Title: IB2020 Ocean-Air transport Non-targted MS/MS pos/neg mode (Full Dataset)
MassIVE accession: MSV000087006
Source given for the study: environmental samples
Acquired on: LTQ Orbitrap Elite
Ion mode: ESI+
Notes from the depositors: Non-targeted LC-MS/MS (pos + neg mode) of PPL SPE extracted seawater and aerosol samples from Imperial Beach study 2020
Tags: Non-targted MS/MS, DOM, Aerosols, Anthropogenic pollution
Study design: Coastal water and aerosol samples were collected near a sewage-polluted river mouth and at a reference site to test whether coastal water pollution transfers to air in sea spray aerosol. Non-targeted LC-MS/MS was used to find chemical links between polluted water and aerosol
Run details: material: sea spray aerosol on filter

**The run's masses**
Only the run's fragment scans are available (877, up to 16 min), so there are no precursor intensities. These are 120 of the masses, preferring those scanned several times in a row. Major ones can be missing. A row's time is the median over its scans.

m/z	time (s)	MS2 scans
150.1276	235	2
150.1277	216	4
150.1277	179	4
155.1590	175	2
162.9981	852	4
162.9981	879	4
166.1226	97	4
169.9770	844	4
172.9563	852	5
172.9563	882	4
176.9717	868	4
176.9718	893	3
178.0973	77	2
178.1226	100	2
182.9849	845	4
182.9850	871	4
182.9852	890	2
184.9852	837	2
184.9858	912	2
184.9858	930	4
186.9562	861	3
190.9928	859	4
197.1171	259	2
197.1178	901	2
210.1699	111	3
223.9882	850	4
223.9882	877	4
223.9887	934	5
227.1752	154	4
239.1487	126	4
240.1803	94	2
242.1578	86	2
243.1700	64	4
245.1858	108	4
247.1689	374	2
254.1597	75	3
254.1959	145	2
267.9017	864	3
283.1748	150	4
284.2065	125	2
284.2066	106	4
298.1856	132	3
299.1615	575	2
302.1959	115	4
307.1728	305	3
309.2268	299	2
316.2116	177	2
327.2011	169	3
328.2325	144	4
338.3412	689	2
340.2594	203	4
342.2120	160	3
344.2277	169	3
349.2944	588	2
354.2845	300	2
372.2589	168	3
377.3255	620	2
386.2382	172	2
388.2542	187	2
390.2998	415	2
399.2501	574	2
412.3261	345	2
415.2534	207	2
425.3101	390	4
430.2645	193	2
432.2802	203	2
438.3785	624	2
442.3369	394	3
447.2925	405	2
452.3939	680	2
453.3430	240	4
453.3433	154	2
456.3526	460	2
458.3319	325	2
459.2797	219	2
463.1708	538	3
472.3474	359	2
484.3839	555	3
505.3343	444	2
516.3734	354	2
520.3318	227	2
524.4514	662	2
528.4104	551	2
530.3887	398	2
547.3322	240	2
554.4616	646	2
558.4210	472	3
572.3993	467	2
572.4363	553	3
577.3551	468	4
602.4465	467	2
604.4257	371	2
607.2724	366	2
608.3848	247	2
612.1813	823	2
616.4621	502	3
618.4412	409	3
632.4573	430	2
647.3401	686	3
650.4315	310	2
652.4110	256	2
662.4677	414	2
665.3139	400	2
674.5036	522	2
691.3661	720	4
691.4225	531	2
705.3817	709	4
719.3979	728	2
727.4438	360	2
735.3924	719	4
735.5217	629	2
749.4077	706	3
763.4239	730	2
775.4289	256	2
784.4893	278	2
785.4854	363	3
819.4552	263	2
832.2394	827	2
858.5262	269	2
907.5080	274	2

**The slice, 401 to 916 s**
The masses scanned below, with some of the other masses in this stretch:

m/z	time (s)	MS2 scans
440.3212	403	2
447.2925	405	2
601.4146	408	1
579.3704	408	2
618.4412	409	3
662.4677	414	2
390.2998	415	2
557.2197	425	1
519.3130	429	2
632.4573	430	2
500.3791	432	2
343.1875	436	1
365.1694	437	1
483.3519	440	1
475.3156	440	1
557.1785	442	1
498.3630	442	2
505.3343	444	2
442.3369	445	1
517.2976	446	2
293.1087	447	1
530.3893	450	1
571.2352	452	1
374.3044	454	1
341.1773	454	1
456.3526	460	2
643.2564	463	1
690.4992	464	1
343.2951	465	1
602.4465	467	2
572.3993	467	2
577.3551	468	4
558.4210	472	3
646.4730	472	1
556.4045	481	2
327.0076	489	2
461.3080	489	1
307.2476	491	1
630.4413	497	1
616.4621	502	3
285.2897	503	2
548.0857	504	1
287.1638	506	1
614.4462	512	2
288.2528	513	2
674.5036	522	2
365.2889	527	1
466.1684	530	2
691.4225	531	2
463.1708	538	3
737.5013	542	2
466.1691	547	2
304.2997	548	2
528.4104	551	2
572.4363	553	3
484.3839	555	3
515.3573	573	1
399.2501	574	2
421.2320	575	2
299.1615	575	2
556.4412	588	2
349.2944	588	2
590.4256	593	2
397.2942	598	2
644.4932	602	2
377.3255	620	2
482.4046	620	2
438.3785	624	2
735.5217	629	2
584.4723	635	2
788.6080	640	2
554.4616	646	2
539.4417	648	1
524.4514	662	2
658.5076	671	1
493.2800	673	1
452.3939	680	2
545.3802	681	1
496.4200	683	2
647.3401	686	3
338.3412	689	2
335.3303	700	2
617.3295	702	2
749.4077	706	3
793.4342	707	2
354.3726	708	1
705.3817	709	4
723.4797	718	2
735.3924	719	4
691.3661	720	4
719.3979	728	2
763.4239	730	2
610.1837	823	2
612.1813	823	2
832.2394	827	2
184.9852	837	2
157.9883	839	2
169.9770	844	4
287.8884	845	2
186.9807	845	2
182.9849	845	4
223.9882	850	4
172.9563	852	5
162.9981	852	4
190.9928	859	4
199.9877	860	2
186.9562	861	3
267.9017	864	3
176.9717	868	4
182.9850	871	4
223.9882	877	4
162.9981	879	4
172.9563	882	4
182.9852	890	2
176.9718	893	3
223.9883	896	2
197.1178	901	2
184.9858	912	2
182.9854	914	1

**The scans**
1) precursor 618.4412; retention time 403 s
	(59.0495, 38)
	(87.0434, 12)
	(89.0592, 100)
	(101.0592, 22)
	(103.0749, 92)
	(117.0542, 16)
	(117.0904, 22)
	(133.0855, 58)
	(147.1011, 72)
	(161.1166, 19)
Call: Likely formula C29H60O12 ([M+NH4]+, ion C29H64NO12+). (p = 0.83). Class: Organooxygen compounds.
Peak formulas, by exact mass: m/z 59.0495 C3H7O+; m/z 87.0434 C4H7O2+; m/z 89.0592 C4H9O2+; m/z 101.0592 C5H9O2+; m/z 103.0749 C5H11O2+; m/z 117.0542 C5H9O3+; m/z 117.0904 C6H13O2+; m/z 133.0855 C6H13O3+; m/z 147.1011 C7H15O3+; m/z 161.1166 C8H17O3+
Candidates for C29H60O12 [M+NH4]+, with the chance of each: CCCCCCOCCOCCOCCOCCOCCOCCOCCOCCOCCOCCOCCOC, p=0.44; something else, p=0.56

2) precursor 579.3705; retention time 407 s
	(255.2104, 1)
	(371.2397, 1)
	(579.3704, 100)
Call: Likely formula C27H56O11 ([M+Na]+, ion C27H56NaO11+). Another ion of the same compound would help confirm this. (p = 0.78).
Peak formulas, by exact mass: m/z 255.2104 C19H27+; m/z 371.2397 C18H36NaO6+; m/z 579.3704 C27H56NaO11+ (precursor)

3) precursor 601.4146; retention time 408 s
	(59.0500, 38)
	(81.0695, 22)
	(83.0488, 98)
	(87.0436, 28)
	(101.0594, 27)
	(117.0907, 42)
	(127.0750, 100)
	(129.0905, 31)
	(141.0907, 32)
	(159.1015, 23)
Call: Tentative composition C29H61O12+. (p = 0.82).
Peak formulas, by exact mass: m/z 59.0500 C3H7O+; m/z 81.0695 C6H9+; m/z 83.0488 C5H7O+; m/z 87.0436 C4H7O2+; m/z 101.0594 C5H9O2+; m/z 117.0907 C6H13O2+; m/z 127.0750 C7H11O2+; m/z 129.0905 C7H13O2+; m/z 141.0907 C8H13O2+; m/z 159.1015 C8H15O3+

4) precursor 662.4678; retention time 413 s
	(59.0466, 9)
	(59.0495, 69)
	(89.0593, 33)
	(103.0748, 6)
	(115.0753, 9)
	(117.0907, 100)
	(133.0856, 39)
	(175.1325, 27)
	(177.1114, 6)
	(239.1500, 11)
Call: Tentative composition C31H68NO13+. A better scan would help confirm this. (p = 0.78).
Peak formulas, by exact mass: m/z 59.0495 C3H7O+; m/z 89.0593 C4H9O2+; m/z 103.0748 C5H11O2+; m/z 115.0753 C6H11O2+; m/z 117.0907 C6H13O2+; m/z 133.0856 C6H13O3+; m/z 175.1325 C9H19O3+; m/z 177.1114 C8H17O4+; m/z 239.1500 C13H21NO3+•
Candidates for C31H64O13 [M+NH4]+, with the chance of each: CCCCCCCOCCOCCOCCOCCOCCOCCOCCOCCOCCOCCOCCOCCO, p=0.14; CC(CO)OCC(C)OCC(C)OCC(C)OCC(C)OCC(C)OCC(C)OCCOCCOCCOCCOCCO (in silico), p=0.05; something else, p=0.81

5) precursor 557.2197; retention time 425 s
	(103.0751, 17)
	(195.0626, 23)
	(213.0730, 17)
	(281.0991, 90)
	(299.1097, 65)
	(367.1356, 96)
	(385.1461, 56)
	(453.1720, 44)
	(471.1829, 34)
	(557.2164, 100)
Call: [M+Na]+ of C24H38O13, probably CC(O)CC(=O)OC(C)CC(=O)OC(C)CC(=O)OC(C)CC(=O)OC(C)CC(=O)OC(C)CC(=O)O. (p = 0.79). Class: Carboxylic acids and derivatives.
Peak formulas, by exact mass: m/z 103.0751 C5H11O2+; m/z 195.0626 C8H12NaO4+; m/z 213.0730 C8H14NaO5+; m/z 281.0991 C12H18NaO6+; m/z 299.1097 C12H20NaO7+; m/z 367.1356 C16H24NaO8+; m/z 385.1461 C16H26NaO9+; m/z 453.1720 C20H30NaO10+; m/z 471.1829 C20H32NaO11+ (loss of C4H6O2); m/z 557.2164 C24H38NaO13+ (precursor)
Candidates for C24H38O13 [M+Na]+, with the chance of each: CC(O)CC(=O)OC(C)CC(=O)OC(C)CC(=O)OC(C)CC(=O)OC(C)CC(=O)OC(C)CC(=O)O, p=0.79; something else, p=0.21

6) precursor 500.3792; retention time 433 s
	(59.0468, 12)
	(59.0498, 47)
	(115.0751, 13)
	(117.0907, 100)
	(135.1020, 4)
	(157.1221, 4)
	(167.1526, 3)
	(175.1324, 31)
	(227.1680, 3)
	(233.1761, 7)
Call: [M+NH4]+ of C24H50O9, probably PPG (8), CC(O)COC(C)COC(C)COC(C)COC(C)COC(C)COC(C)COC(C)CO. (p = 0.85).
Peak formulas, by exact mass: m/z 59.0498 C3H7O+; m/z 115.0751 C6H11O2+; m/z 117.0907 C6H13O2+; m/z 135.1020 C6H15O3+; m/z 175.1324 C9H19O3+
Candidates for C24H50O9 [M+NH4]+, with the chance of each: PPG (8), CC(O)COC(C)COC(C)COC(C)COC(C)COC(C)COC(C)COC(C)CO, p=0.85; something else, p=0.15

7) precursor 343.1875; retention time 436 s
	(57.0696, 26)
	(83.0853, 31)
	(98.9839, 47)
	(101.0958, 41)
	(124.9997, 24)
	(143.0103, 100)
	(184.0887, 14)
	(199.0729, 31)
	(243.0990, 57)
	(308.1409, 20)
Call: Tentatively bis(2-butoxyethyl) 2-hydroxyethyl phosphate, CCCCOCCOP(=O)(OCCO)OCCOCCCC (C14H31O7P, [M+H]+). (p = 0.61). Class: Organic phosphoric acids and derivatives.
Peak formulas, by exact mass: m/z 57.0696 C4H9+; m/z 83.0853 C6H11+; m/z 98.9839 H4O4P+; m/z 101.0958 C6H13O+; m/z 124.9997 C2H6O4P+; m/z 143.0103 C2H8O5P+; m/z 199.0729 C6H16O5P+; m/z 243.0990 C8H20O6P+
Candidates for C14H31O7P [M+H]+, with the chance of each: bis(2-butoxyethyl) 2-hydroxyethyl phosphate, CCCCOCCOP(=O)(OCCO)OCCOCCCC, p=0.61; CCCCOCCOCCOP(=O)(O)OCCOCCCC (in silico), p=0.05; something else, p=0.34

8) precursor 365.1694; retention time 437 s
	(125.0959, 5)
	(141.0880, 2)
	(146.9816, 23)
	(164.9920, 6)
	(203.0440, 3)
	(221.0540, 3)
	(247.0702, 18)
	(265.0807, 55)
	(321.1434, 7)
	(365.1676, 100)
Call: Elutes with scan 7, and the two masses fit one molecule, C14H31O7P, as [M+H]+ there and [M+Na]+ here. [M+Na]+ of C14H31O7P, probably bis(2-butoxyethyl) 2-hydroxyethyl phosphate, CCCCOCCOP(=O)(OCCO)OCCOCCCC. (p = 0.74).
Peak formulas, by exact mass: m/z 125.0959 C8H13O+; m/z 146.9816 C2H5NaO4P+; m/z 164.9920 C2H7NaO5P+; m/z 203.0440 C6H13NaO4P+; m/z 221.0540 C6H15NaO5P+; m/z 247.0702 C8H17NaO5P+; m/z 265.0807 C8H19NaO6P+; m/z 321.1434 C12H27NaO6P+ (loss of C2H4O); m/z 365.1676 C14H31NaO7P+ (precursor)
Candidates for C14H31O7P [M+Na]+, with the chance of each: bis(2-butoxyethyl) 2-hydroxyethyl phosphate, CCCCOCCOP(=O)(OCCO)OCCOCCCC, p=0.74; something else, p=0.26

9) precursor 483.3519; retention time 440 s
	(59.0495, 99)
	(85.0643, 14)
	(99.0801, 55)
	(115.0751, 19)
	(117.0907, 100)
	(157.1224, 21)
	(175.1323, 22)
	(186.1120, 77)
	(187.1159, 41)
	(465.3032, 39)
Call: Tentatively PPG (8), CC(O)COC(C)COC(C)COC(C)COC(C)COC(C)COC(C)COC(C)CO (C24H50O9, [M+H]+). (p = 0.60).
Peak formulas, by exact mass: m/z 59.0495 C3H7O+; m/z 85.0643 C5H9O+; m/z 99.0801 C6H11O+; m/z 115.0751 C6H11O2+; m/z 117.0907 C6H13O2+; m/z 157.1224 C9H17O2+; m/z 175.1323 C9H19O3+
Candidates for C24H50O9 [M+H]+, with the chance of each: PPG (8), CC(O)COC(C)COC(C)COC(C)COC(C)COC(C)COC(C)COC(C)CO, p=0.60; CC(O)COC(C)COC(C)COC(C)COCC(C)OCC(C)OCC(C)OCC(C)O, p=0.03; something else, p=0.37

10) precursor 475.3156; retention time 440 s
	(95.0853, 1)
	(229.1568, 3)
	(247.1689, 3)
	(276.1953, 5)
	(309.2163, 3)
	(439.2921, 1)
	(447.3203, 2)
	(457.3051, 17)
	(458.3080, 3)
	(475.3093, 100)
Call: Neutral losses: H2O to 457.3051. Small ions: 95.0853 C7H11+.

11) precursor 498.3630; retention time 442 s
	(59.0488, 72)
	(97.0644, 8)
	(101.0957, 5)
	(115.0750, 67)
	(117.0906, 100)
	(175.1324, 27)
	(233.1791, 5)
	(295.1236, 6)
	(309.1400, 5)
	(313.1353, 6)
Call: Likely formula C24H48O9 ([M+NH4]+, ion C24H52NO9+). (p = 0.86). Class: Organooxygen compounds.
Peak formulas, by exact mass: m/z 59.0488 C3H7O+; m/z 97.0644 C6H9O+; m/z 101.0957 C6H13O+; m/z 115.0750 C6H11O2+; m/z 117.0906 C6H13O2+; m/z 175.1324 C9H19O3+

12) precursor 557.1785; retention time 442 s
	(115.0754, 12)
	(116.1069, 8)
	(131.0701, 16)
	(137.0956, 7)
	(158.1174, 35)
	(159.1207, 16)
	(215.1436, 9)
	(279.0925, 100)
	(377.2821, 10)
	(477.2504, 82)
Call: The ion at 279.0925 would be the monomer if this is a proton-bound dimer. Small ions: 158.1174 C8H16NO2+, 137.0956 C9H13O+, 131.0701 C6H11O3+, 116.1069 C6H14NO+, 115.0754 C6H11O2+.

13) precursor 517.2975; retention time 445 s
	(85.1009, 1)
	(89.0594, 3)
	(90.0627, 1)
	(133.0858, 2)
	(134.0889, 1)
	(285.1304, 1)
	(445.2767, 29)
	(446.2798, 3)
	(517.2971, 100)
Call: Likely formula C24H46O10 ([M+Na]+, ion C24H46NaO10+). (p = 0.75).
Peak formulas, by exact mass: m/z 85.1009 C6H13+; m/z 89.0594 C4H9O2+; m/z 133.0858 C6H13O3+; m/z 445.2767 C21H42NaO8+ (loss of C3H4O2); m/z 517.2971 C24H46NaO10+ (precursor)
Candidates for C24H46O10 [M+Na]+, with the chance of each: CCCCCCCCC(=O)OCCOCCOCCOCCOCCOCCOCCC(=O)O, p=0.10; something else, p=0.90

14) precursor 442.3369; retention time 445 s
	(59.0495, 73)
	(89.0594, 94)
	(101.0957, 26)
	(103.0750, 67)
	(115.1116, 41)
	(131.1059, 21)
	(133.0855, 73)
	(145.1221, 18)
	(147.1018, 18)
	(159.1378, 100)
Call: Likely formula C21H44O8 ([M+NH4]+, ion C21H48NO8+). (p = 0.92).
Peak formulas, by exact mass: m/z 59.0495 C3H7O+; m/z 89.0594 C4H9O2+; m/z 101.0957 C6H13O+; m/z 103.0750 C5H11O2+; m/z 115.1116 C7H15O+; m/z 131.1059 C7H15O2+; m/z 133.0855 C6H13O3+; m/z 145.1221 C8H17O2+; m/z 147.1018 C7H15O3+; m/z 159.1378 C9H19O2+
Candidates for C21H44O8 [M+NH4]+, with the chance of each: CCCCOCCOCCOCCOCCOCCOCCOCCOCCC (in silico), p=0.07; CCCCOCCOCCOCCOCCOCCOCCOCCOC(C)C, p=0.05; something else, p=0.88

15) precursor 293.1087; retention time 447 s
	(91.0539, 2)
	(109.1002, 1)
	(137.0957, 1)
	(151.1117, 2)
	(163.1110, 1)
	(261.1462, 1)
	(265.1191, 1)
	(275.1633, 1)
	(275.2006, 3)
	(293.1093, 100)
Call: Small ions: 137.0957 C9H13O+, 91.0539 C7H7+.

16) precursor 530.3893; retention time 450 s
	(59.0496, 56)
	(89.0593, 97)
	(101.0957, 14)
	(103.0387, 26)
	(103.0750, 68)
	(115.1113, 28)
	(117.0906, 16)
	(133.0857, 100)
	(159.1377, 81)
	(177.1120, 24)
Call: Likely formula C25H52O10 ([M+NH4]+, ion C25H56NO10+). (p = 0.92).
Peak formulas, by exact mass: m/z 59.0496 C3H7O+; m/z 89.0593 C4H9O2+; m/z 101.0957 C6H13O+; m/z 103.0387 C4H7O3+; m/z 103.0750 C5H11O2+; m/z 115.1113 C7H15O+; m/z 117.0906 C6H13O2+; m/z 133.0857 C6H13O3+; m/z 159.1377 C9H19O2+; m/z 177.1120 C8H17O4+

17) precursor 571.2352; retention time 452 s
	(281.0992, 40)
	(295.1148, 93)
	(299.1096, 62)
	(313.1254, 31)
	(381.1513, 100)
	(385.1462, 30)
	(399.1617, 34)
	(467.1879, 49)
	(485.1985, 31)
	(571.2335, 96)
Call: Likely formula C25H40O13 ([M+Na]+, ion C25H40NaO13+). (p = 0.94).
Peak formulas, by exact mass: m/z 281.0992 C12H18NaO6+; m/z 295.1148 C13H20NaO6+; m/z 299.1096 C12H20NaO7+; m/z 313.1254 C13H22NaO7+; m/z 381.1513 C17H26NaO8+; m/z 385.1462 C16H26NaO9+; m/z 399.1617 C17H28NaO9+; m/z 467.1879 C21H32NaO10+; m/z 485.1985 C21H34NaO11+ (loss of C4H6O2); m/z 571.2335 C25H40NaO13+ (precursor)
Candidates for C25H40O13 [M+Na]+, with the chance of each: COC(=O)CC(C)OC(=O)CC(C)OC(=O)CC(C)OC(=O)CC(C)OC(=O)CC(C)OC(=O)CC(C)O (in silico), p=0.18; CCC(O)C(=O)OC(CC)C(=O)OC(CC)C(=O)OC(CC)C(=O)OC(CC)C(=O)OC(CC)C(=O)OC, p=0.04; something else, p=0.78

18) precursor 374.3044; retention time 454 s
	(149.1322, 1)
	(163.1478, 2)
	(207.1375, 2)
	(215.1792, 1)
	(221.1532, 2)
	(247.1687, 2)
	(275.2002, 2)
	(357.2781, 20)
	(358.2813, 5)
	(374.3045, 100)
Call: Tentative composition C24H40NO2+. (p = 0.83).
Peak formulas, by exact mass: m/z 149.1322 C11H17+; m/z 163.1478 C12H19+; m/z 207.1375 C13H19O2+; m/z 215.1792 C16H23+; m/z 221.1532 C14H21O2+; m/z 247.1687 C16H23O2+; m/z 275.2002 C18H27O2+ (loss of C6H13N); m/z 357.2781 C24H37O2+ (loss of NH3); m/z 374.3045 C24H40NO2+ (precursor)

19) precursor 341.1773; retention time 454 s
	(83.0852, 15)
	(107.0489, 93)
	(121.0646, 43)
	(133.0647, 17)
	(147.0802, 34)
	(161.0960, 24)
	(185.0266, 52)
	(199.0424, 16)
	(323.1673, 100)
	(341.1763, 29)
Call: Tentative composition C18H29O4S+. (p = 0.63).
Peak formulas, by exact mass: m/z 83.0852 C6H11+; m/z 107.0489 C7H7O+; m/z 121.0646 C8H9O+; m/z 133.0647 C9H9O+; m/z 147.0802 C10H11O+; m/z 161.0960 C11H13O+; m/z 185.0266 C8H9O3S+; m/z 199.0424 C9H11O3S+; m/z 323.1673 C18H27O3S+ (loss of H2O); m/z 341.1763 C18H29O4S+ (precursor)

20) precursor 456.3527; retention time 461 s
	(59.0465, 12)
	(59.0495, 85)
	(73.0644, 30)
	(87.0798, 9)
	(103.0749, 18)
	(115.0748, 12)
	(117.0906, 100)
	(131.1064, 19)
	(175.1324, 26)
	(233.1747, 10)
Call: Tentative composition C22H50NO8+. The call may need more than this one scan. (p = 0.57).
Peak formulas, by exact mass: m/z 59.0495 C3H7O+; m/z 73.0644 C4H9O+; m/z 87.0798 C5H11O+; m/z 103.0749 C5H11O2+; m/z 115.0748 C6H11O2+; m/z 117.0906 C6H13O2+; m/z 131.1064 C7H15O2+; m/z 175.1324 C9H19O3+; m/z 233.1747 C12H25O4+

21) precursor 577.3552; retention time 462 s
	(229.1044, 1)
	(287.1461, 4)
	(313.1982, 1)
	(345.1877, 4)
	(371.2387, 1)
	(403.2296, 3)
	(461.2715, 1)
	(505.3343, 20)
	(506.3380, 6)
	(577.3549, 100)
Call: Likely formula C27H54O11 ([M+Na]+, ion C27H54NaO11+). (p = 0.85).
Peak formulas, by exact mass: m/z 287.1461 C12H24NaO6+; m/z 345.1877 C15H30NaO7+; m/z 403.2296 C18H36NaO8+; m/z 461.2715 C21H42NaO9+; m/z 577.3549 C27H54NaO11+ (precursor)
Candidates for C27H54O11 [M+Na]+, with the chance of each: CC(O)COC(C)COC(C)COC(C)COC(C)COC(C)COC(C)COC(C)COCCC(=O)O, p=0.29; CCCCCCCCOCCOCCOCCOCCOCCOCCOCCOCCOCCC(=O)O, p=0.27; something else, p=0.44

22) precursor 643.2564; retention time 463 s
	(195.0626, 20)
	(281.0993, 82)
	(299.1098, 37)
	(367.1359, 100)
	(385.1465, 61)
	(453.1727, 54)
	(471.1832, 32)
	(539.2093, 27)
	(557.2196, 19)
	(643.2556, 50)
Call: [M+Na]+ of C28H44O15, probably CC(O)CC(=O)OC(C)CC(=O)OC(C)CC(=O)OC(C)CC(=O)OC(C)CC(=O)OC(C)CC(=O)OC(C)CC(=O)O. (p = 0.80).
Peak formulas, by exact mass: m/z 195.0626 C8H12NaO4+; m/z 281.0993 C12H18NaO6+; m/z 299.1098 C12H20NaO7+; m/z 367.1359 C16H24NaO8+; m/z 385.1465 C16H26NaO9+; m/z 643.2556 C28H44NaO15+ (precursor)
Candidates for C28H44O15 [M+Na]+, with the chance of each: CC(O)CC(=O)OC(C)CC(=O)OC(C)CC(=O)OC(C)CC(=O)OC(C)CC(=O)OC(C)CC(=O)OC(C)CC(=O)O, p=0.80; something else, p=0.20

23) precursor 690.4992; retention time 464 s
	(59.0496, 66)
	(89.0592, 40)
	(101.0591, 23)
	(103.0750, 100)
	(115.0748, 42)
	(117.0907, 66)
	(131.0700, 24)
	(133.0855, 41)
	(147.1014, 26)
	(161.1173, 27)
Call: Likely formula C33H68O13 ([M+NH4]+, ion C33H72NO13+). (p = 0.77).
Peak formulas, by exact mass: m/z 59.0496 C3H7O+; m/z 89.0592 C4H9O2+; m/z 101.0591 C5H9O2+; m/z 103.0750 C5H11O2+; m/z 115.0748 C6H11O2+; m/z 117.0907 C6H13O2+; m/z 131.0700 C6H11O3+; m/z 133.0855 C6H13O3+; m/z 147.1014 C7H15O3+; m/z 161.1173 C8H17O3+

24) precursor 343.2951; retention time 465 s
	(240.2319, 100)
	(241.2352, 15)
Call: Composition C19H39N2O3+; not identified further. (p = 0.99). Class: Carboxylic acids and derivatives.
Peak formulas, by exact mass: m/z 240.2319 C15H30NO+

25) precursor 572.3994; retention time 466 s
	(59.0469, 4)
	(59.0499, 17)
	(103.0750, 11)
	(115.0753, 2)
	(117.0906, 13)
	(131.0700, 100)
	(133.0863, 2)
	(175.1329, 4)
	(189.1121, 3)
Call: Appears at about the same time as scan 21, and the two masses fit one molecule, C27H54O11, as [M+Na]+ there and [M+NH4]+ here. The ion is then C27H58NO11+.
Peak formulas, by exact mass: m/z 59.0499 C3H7O+; m/z 103.0750 C5H11O2+; m/z 117.0906 C6H13O2+; m/z 131.0700 C6H11O3+; m/z 175.1329 C9H19O3+
Candidates for C27H54O11 [M+NH4]+, with the chance of each: CC(O)COC(C)COC(C)COC(C)COC(C)COC(C)COC(C)COC(C)COC(C)C(=O)O (in silico), p=0.21; CC(O)COC(C)COC(C)COC(C)C(=O)OC(C)COC(C)COC(C)COC(C)COC(C)CO, p=0.06; CC(O)COC(C)COC(C)COC(C)COC(C)COC(C)COC(C)COC(C)COCCC(=O)O, p=0.04; something else, p=0.69

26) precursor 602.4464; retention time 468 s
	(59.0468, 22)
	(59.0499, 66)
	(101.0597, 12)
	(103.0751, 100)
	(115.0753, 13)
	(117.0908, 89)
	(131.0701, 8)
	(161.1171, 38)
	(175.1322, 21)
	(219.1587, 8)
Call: Likely formula C29H60O11 ([M+NH4]+, ion C29H64NO11+). (p = 0.97).
Peak formulas, by exact mass: m/z 59.0499 C3H7O+; m/z 101.0597 C5H9O2+; m/z 103.0751 C5H11O2+; m/z 115.0753 C6H11O2+; m/z 117.0908 C6H13O2+; m/z 131.0701 C6H11O3+; m/z 161.1171 C8H17O3+; m/z 175.1322 C9H19O3+; m/z 219.1587 C11H23O4+

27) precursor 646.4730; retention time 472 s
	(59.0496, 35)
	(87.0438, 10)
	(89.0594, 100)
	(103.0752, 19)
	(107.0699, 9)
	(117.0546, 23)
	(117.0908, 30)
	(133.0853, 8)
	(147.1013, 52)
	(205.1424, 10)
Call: Likely formula C31H64O12 ([M+NH4]+, ion C31H68NO12+). (p = 0.89).
Peak formulas, by exact mass: m/z 59.0496 C3H7O+; m/z 87.0438 C4H7O2+; m/z 89.0594 C4H9O2+; m/z 103.0752 C5H11O2+; m/z 107.0699 C4H11O3+; m/z 117.0546 C5H9O3+; m/z 117.0908 C6H13O2+; m/z 133.0853 C6H13O3+; m/z 147.1013 C7H15O3+; m/z 205.1424 C10H21O4+
Candidates for C31H64O12 [M+NH4]+, with the chance of each: CC(CO)OCC(C)OCC(C)OCC(C)OCC(C)OCC(C)OCC(C)OCC(C)OCC(C)OCCOCCO (in silico), p=0.13; COCC(O)COC(C)COC(C)COC(C)COC(C)COC(C)COC(C)COC(C)COC(C)COC(C)CO, p=0.06; CC(O)COC(C)COC(C)COC(C)COC(C)COC(C)COC(C)COC(C)COC(C)COCCOCCO (in silico), p=0.03; something else, p=0.78

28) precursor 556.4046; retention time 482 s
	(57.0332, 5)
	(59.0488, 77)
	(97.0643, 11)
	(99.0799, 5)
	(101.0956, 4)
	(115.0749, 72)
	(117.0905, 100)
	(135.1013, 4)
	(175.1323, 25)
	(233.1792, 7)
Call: Likely formula C27H54O10 ([M+NH4]+, ion C27H58NO10+). (p = 0.95).
Peak formulas, by exact mass: m/z 57.0332 C3H5O+; m/z 59.0488 C3H7O+; m/z 97.0643 C6H9O+; m/z 99.0799 C6H11O+; m/z 101.0956 C6H13O+; m/z 115.0749 C6H11O2+; m/z 117.0905 C6H13O2+; m/z 175.1323 C9H19O3+
Candidates for C27H54O10 [M+NH4]+, with the chance of each: CC(O)COC(C)COC(C)COC(C)COC(C)COC(C)COC(C)COC(C)COCC1CO1 (in silico), p=0.11; CC(CO)OCC(C)OCC(C)OCC(C)OCC(C)OCC(C)OCC(C)OCC(C)OCC1CO1 (in silico), p=0.03; something else, p=0.86

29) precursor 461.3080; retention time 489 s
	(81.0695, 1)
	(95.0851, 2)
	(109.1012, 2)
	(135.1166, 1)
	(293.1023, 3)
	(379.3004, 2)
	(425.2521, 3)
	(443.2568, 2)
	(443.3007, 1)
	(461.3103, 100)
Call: Small ions: 135.1166 C10H15+, 109.1012 C8H13+, 95.0851 C7H11+, 81.0695 C6H9+.

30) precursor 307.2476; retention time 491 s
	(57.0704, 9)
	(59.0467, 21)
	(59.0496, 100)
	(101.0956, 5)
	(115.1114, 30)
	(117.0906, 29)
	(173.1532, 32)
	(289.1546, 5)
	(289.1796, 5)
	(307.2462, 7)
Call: Likely formula C16H34O5 ([M+H]+, ion C16H35O5+). (p = 0.98).
Peak formulas, by exact mass: m/z 57.0704 C4H9+; m/z 59.0496 C3H7O+; m/z 101.0956 C6H13O+; m/z 115.1114 C7H15O+; m/z 117.0906 C6H13O2+; m/z 173.1532 C10H21O2+; m/z 307.2462 C16H35O5+ (precursor)
Candidates for C16H34O5 [M+H]+, with the chance of each: CCCCOCC(C)OCC(C)OCC(C)OCC(C)O, p=0.13; 2-[2-[2-(2-butoxypropoxy)propoxy]propoxy]propan-1-ol, CCCCOC(C)COC(C)COC(C)COC(C)CO, p=0.04; something else, p=0.83

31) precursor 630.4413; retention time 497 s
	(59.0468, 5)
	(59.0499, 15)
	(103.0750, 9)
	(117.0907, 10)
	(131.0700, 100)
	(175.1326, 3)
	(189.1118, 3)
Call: Likely formula C30H60O12 ([M+NH4]+, ion C30H64NO12+). (p = 0.95).
Peak formulas, by exact mass: m/z 59.0499 C3H7O+; m/z 103.0750 C5H11O2+; m/z 117.0907 C6H13O2+; m/z 131.0700 C6H11O3+
Candidates for C30H60O12 [M+NH4]+, with the chance of each: CC(O)COC(C)COC(C)COC(C)COC(C)COC(C)COC(C)COC(C)COC(C)COC(C)C(=O)O (in silico), p=0.09; CC(O)COC(C)COC(C)COC(C)COC(C)COC(C)COC(C)COC(C)COC(C)COCCC(=O)O, p=0.06; something else, p=0.85

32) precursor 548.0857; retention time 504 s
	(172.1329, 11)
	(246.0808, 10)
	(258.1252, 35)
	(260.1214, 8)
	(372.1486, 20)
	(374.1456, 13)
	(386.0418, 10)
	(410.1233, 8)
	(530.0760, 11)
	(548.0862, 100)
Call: Small ions: 172.1329 C9H18NO2+.

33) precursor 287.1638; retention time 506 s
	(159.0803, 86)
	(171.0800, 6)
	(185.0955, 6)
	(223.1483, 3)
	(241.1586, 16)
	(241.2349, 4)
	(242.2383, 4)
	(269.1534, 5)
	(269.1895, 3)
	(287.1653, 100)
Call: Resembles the [M+H]+ spectrum of 1,4a-dimethyl-9-oxo-7-propan-2-yl-3,4,10,10a-tetrahydro-2H-phenanthrene-1-carboxylic acid (CC(C)c1ccc2c(c1)C(=O)CC1C(C)(C(=O)O)CCCC21C, m/z 315.1955); the precursor differs by -C2H4. So [M+H]+ of C18H22O3. The formula is firmer than the structure.
Peak formulas, by exact mass: m/z 159.0803 C11H11O+; m/z 171.0800 C12H11O+; m/z 185.0955 C13H13O+; m/z 223.1483 C17H19+ (loss of CH2O2 + H2O); m/z 241.1586 C17H21O+ (loss of CH2O2); m/z 287.1653 C18H23O3+ (precursor)

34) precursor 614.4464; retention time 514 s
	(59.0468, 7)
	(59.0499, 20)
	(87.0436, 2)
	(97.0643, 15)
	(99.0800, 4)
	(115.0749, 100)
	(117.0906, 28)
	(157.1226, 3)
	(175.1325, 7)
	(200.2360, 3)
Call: Likely formula C30H60O11 ([M+NH4]+, ion C30H64NO11+). (p = 0.94). Class: Organooxygen compounds.
Peak formulas, by exact mass: m/z 59.0499 C3H7O+; m/z 97.0643 C6H9O+; m/z 115.0749 C6H11O2+; m/z 117.0906 C6H13O2+; m/z 175.1325 C9H19O3+
Candidates for C30H60O11 [M+NH4]+, with the chance of each: CC(O)COC(C)COC(C)COC(C)COC(C)COC(C)COC(C)COC(C)COC(C)COCC1CO1 (in silico), p=0.13; something else, p=0.87

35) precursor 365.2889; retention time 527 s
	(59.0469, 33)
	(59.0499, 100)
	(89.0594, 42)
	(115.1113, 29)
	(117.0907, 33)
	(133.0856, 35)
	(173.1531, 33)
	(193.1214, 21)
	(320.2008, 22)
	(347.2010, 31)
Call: Likely formula C19H40O6 ([M+H]+, ion C19H41O6+). (p = 0.93).
Peak formulas, by exact mass: m/z 59.0499 C3H7O+; m/z 89.0594 C4H9O2+; m/z 115.1113 C7H15O+; m/z 117.0907 C6H13O2+; m/z 133.0856 C6H13O3+; m/z 173.1531 C10H21O2+; m/z 193.1214 C12H17O2+
Candidates for C19H40O6 [M+H]+, with the chance of each: 5,8,11,14-tetramethyl-4,7,10,13,16-pentaoxaicosan-2-ol, CCCCOCC(C)OCC(C)OCC(C)OCC(C)OCC(C)O, p=0.11; CCCCOC(C)COC(C)COC(C)COC(C)COC(C)CO, p=0.10; CC(C)COC(C)COC(C)COC(C)COC(C)COC(C)CO, p=0.05; something else, p=0.74

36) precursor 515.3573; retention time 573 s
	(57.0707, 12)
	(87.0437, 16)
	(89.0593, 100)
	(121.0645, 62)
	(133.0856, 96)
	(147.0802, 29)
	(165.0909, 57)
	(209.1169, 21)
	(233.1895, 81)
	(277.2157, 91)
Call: Tentatively CC(C)(C)CC(C)(C)c1ccc(OCCOCCOCCOCCOCCOCCOCCO)cc1 (C28H50O8, [M+H]+). (p = 0.70).
Peak formulas, by exact mass: m/z 57.0707 C4H9+; m/z 87.0437 C4H7O2+; m/z 121.0645 C8H9O+; m/z 147.0802 C10H11O+; m/z 165.0909 C10H13O2+; m/z 209.1169 C12H17O3+; m/z 233.1895 C16H25O+; m/z 277.2157 C18H29O2+
Candidates for C28H50O8 [M+H]+, with the chance of each: CC(C)(C)CC(C)(C)c1ccc(OCCOCCOCCOCCOCCOCCOCCO)cc1, p=0.70; something else, p=0.30

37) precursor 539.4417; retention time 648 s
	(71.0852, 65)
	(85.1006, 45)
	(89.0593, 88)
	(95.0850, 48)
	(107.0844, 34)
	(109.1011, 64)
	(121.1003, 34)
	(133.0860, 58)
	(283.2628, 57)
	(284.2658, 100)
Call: Small ions: 133.0860 C6H13O3+, 121.1003 C9H13+, 109.1011 C8H13+, 95.0850 C7H11+, 89.0593 C4H9O2+, 85.1006 C6H13+, 71.0852 C5H11+.

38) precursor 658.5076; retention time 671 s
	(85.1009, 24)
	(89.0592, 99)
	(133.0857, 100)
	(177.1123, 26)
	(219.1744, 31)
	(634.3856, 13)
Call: Likely formula C33H68O11 ([M+NH4]+, ion C33H72NO11+). (p = 0.75).
Peak formulas, by exact mass: m/z 85.1009 C6H13+; m/z 89.0592 C4H9O2+; m/z 133.0857 C6H13O3+; m/z 177.1123 C8H17O4+; m/z 219.1744 C15H23O+
Candidates for C33H68O11 [M+NH4]+, with the chance of each: C13-Alcohol-10-ethoxylate, CCCCCCCCCCCCCOCCOCCOCCOCCOCCOCCOCCOCCOCCOCCO, p=0.22; CCCCCCCCCCCC(C)OCCOCCOCCOCCOCCOCCOCCOCCOCCOCCO, p=0.20; CC(C)CCCCCCCCCCOCCOCCOCCOCCOCCOCCOCCOCCOCCOCCO, p=0.05; something else, p=0.53

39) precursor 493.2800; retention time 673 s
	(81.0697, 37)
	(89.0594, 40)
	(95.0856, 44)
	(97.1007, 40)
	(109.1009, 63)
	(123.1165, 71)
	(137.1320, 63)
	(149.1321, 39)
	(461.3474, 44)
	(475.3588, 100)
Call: Small ions: 149.1321 C11H17+, 137.1320 C10H17+, 123.1165 C9H15+, 109.1009 C8H13+, 97.1007 C7H13+, 95.0856 C7H11+, 89.0594 C4H9O2+, 81.0697 C6H9+.

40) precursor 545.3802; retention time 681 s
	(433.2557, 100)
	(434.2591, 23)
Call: Likely formula C28H58O7 ([M+K]+, ion C28H58KO7+). Another ion of the same compound would help confirm this. (p = 0.73).
Peak formulas, by exact mass: m/z 433.2557 C20H42KO7+

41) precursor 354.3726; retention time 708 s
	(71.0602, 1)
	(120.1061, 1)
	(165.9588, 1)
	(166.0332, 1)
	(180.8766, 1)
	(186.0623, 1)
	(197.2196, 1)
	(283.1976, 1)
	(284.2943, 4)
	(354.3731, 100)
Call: Tentative composition C23H48NO+.

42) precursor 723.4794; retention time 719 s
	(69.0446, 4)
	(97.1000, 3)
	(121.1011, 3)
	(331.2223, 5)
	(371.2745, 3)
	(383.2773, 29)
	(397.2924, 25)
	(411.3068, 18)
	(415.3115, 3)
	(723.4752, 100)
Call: Tentative composition C42H68NaO8+. (p = 0.59).
Peak formulas, by exact mass: m/z 97.1000 C7H13+; m/z 121.1011 C9H13+; m/z 331.2223 C19H32NaO3+; m/z 371.2745 C19H40NaO5+; m/z 411.3068 C22H44NaO5+; m/z 723.4752 C42H68NaO8+ (precursor)

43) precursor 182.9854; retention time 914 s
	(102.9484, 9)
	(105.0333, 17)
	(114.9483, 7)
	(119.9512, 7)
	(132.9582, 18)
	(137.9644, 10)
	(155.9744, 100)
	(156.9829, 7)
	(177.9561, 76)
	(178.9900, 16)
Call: Likely inorganic or metal-containing ion. (p = 0.80)

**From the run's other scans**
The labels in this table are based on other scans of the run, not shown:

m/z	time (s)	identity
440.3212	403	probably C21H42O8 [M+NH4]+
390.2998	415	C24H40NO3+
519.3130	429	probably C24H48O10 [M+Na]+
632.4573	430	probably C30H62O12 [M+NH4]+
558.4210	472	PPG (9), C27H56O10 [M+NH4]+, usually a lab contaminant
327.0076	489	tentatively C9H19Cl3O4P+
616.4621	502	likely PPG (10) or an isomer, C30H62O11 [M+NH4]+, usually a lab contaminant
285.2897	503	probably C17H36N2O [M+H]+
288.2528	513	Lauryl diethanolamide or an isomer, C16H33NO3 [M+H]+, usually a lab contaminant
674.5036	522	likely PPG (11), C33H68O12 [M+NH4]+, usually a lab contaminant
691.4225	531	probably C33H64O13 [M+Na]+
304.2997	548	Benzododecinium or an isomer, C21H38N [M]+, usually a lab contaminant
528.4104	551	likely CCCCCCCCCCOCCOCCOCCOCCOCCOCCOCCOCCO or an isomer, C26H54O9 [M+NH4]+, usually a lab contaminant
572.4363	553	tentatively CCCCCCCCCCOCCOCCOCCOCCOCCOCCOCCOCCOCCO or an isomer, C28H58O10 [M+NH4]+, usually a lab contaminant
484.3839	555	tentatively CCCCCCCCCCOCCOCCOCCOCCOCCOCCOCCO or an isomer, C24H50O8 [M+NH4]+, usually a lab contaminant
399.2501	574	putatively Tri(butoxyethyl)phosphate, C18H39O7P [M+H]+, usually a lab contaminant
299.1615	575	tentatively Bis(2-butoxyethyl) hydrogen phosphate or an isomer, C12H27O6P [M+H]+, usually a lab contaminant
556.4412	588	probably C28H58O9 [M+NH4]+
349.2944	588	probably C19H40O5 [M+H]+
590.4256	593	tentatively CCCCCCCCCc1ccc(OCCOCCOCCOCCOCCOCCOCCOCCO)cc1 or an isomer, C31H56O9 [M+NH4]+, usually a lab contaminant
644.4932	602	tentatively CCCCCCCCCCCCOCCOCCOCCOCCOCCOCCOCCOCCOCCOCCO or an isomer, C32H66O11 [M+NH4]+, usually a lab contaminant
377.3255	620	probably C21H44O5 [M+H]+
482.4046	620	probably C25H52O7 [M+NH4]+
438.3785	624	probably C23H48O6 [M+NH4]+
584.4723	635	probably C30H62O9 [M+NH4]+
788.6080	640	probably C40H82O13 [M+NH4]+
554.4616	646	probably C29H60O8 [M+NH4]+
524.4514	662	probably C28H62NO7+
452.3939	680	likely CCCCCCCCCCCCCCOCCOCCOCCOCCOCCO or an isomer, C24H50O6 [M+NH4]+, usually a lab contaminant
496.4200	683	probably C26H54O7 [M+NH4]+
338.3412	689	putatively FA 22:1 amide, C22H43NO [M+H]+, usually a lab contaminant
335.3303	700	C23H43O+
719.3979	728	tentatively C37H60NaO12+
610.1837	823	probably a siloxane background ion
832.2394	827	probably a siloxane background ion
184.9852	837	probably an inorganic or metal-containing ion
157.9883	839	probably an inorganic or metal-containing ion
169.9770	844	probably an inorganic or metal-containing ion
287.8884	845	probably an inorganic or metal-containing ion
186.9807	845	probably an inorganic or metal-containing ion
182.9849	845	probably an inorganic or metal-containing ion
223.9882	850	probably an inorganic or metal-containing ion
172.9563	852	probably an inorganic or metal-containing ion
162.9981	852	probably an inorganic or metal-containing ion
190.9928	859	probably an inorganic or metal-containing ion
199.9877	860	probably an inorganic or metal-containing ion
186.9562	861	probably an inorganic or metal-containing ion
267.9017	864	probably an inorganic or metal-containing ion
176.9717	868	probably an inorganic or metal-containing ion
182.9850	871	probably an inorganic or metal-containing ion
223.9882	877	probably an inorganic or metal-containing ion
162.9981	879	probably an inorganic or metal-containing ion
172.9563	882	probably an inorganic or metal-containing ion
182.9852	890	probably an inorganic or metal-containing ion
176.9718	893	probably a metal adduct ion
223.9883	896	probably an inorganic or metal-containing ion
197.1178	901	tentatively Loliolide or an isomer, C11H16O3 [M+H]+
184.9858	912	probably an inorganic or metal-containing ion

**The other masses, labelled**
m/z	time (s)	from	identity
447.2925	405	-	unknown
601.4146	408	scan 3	tentatively C29H61O12+
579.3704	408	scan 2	probably C27H56O11 [M+Na]+
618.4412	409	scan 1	probably C29H60O12 [M+NH4]+
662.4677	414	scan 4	tentatively C31H68NO13+
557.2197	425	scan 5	likely CC(O)CC(=O)OC(C)CC(=O)OC(C)CC(=O)OC(C)CC(=O)OC(C)CC(=O)OC(C)CC(=O)O, C24H38O13 [M+Na]+, usually a lab contaminant
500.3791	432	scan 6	likely PPG (8), C24H50O9 [M+NH4]+, usually a lab contaminant
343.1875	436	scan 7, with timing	probably [M+H]+ of the molecule that gives 365.1694 (likely bis(2-butoxyethyl) 2-hydroxyethyl phosphate), usually a lab contaminant
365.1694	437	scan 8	likely bis(2-butoxyethyl) 2-hydroxyethyl phosphate, C14H31O7P [M+Na]+, usually a lab contaminant
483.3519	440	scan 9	tentatively PPG (8), C24H50O9 [M+H]+, usually a lab contaminant
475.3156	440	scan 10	unknown
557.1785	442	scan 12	unknown
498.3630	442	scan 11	probably C24H48O9 [M+NH4]+
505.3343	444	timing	probably [M+Na]+ of the molecule that gives 483.3519 (tentatively PPG (8)), usually a lab contaminant
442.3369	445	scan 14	probably C21H44O8 [M+NH4]+
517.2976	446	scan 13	probably C24H46O10 [M+Na]+
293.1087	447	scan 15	unknown
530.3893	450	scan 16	probably C25H52O10 [M+NH4]+
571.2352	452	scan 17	probably C25H40O13 [M+Na]+
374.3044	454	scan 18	tentatively C24H40NO2+
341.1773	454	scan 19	tentatively C18H29O4S+
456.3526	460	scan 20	tentatively C22H50NO8+
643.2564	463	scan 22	likely CC(O)CC(=O)OC(C)CC(=O)OC(C)CC(=O)OC(C)CC(=O)OC(C)CC(=O)OC(C)CC(=O)OC(C)CC(=O)O, C28H44O15 [M+Na]+, usually a lab contaminant
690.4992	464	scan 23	probably C33H68O13 [M+NH4]+
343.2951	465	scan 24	C19H39N2O3+
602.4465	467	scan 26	probably C29H60O11 [M+NH4]+
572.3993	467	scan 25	probably C27H54O11 [M+NH4]+
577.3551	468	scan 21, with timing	probably [M+Na]+ of the molecule that gives 572.3993 (C27H54O11)
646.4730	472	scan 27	probably C31H64O12 [M+NH4]+
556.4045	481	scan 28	probably C27H54O10 [M+NH4]+
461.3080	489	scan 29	unknown
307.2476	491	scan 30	probably C16H34O5 [M+H]+
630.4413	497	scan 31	probably C30H60O12 [M+NH4]+
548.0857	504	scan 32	unknown
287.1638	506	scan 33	probably C18H22O3 [M+H]+
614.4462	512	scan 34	probably C30H60O11 [M+NH4]+
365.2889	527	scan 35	probably C19H40O6 [M+H]+
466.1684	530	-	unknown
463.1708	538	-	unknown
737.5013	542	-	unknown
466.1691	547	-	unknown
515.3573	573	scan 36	tentatively CC(C)(C)CC(C)(C)c1ccc(OCCOCCOCCOCCOCCOCCOCCO)cc1, C28H50O8 [M+H]+, usually a lab contaminant
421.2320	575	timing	probably [M+Na]+ of the molecule that gives 399.2501 (putatively Tri(butoxyethyl)phosphate), usually a lab contaminant
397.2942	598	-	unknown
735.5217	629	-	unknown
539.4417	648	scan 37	unknown
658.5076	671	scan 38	probably C33H68O11 [M+NH4]+
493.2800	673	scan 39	unknown
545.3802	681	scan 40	probably C28H58O7 [M+K]+
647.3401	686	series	likely a PEG-type polymer or detergent, in a series with steps of C2H4O
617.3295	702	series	likely a PEG-type polymer or detergent, in a series with steps of C2H4O
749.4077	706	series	likely a PEG-type polymer or detergent, in a series with steps of C2H4O
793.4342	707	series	likely a PEG-type polymer or detergent, in a series with steps of C2H4O
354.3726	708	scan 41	tentatively C23H48NO+
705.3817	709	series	likely a PEG-type polymer or detergent, in a series with steps of C2H4O
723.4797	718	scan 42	tentatively C42H68NaO8+
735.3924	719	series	likely a PEG-type polymer or detergent, in a series with steps of C2H4O
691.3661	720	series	likely a PEG-type polymer or detergent, in a series with steps of C2H4O
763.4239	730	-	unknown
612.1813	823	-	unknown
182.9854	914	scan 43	probably an inorganic or metal-containing ion

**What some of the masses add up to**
- At 437 s, 2 masses probably come from one molecule, likely bis(2-butoxyethyl) 2-hydroxyethyl phosphate (C14H31O7P), usually a lab contaminant: 365.1694 [M+Na]+ and 343.1875 [M+H]+.
- At 440 s, 2 masses probably come from one molecule, tentatively PPG (8) (C24H50O9), usually a lab contaminant: 483.3519 [M+H]+ and 505.3343 [M+Na]+.
- At 467 s, 2 masses probably come from one molecule, C27H54O11: 572.3993 [M+NH4]+ and 577.3551 [M+Na]+.
- At 574 s, 2 masses probably come from one molecule, putatively Tri(butoxyethyl)phosphate (C18H39O7P), usually a lab contaminant: 399.2501 [M+H]+ and 421.2320 [M+Na]+.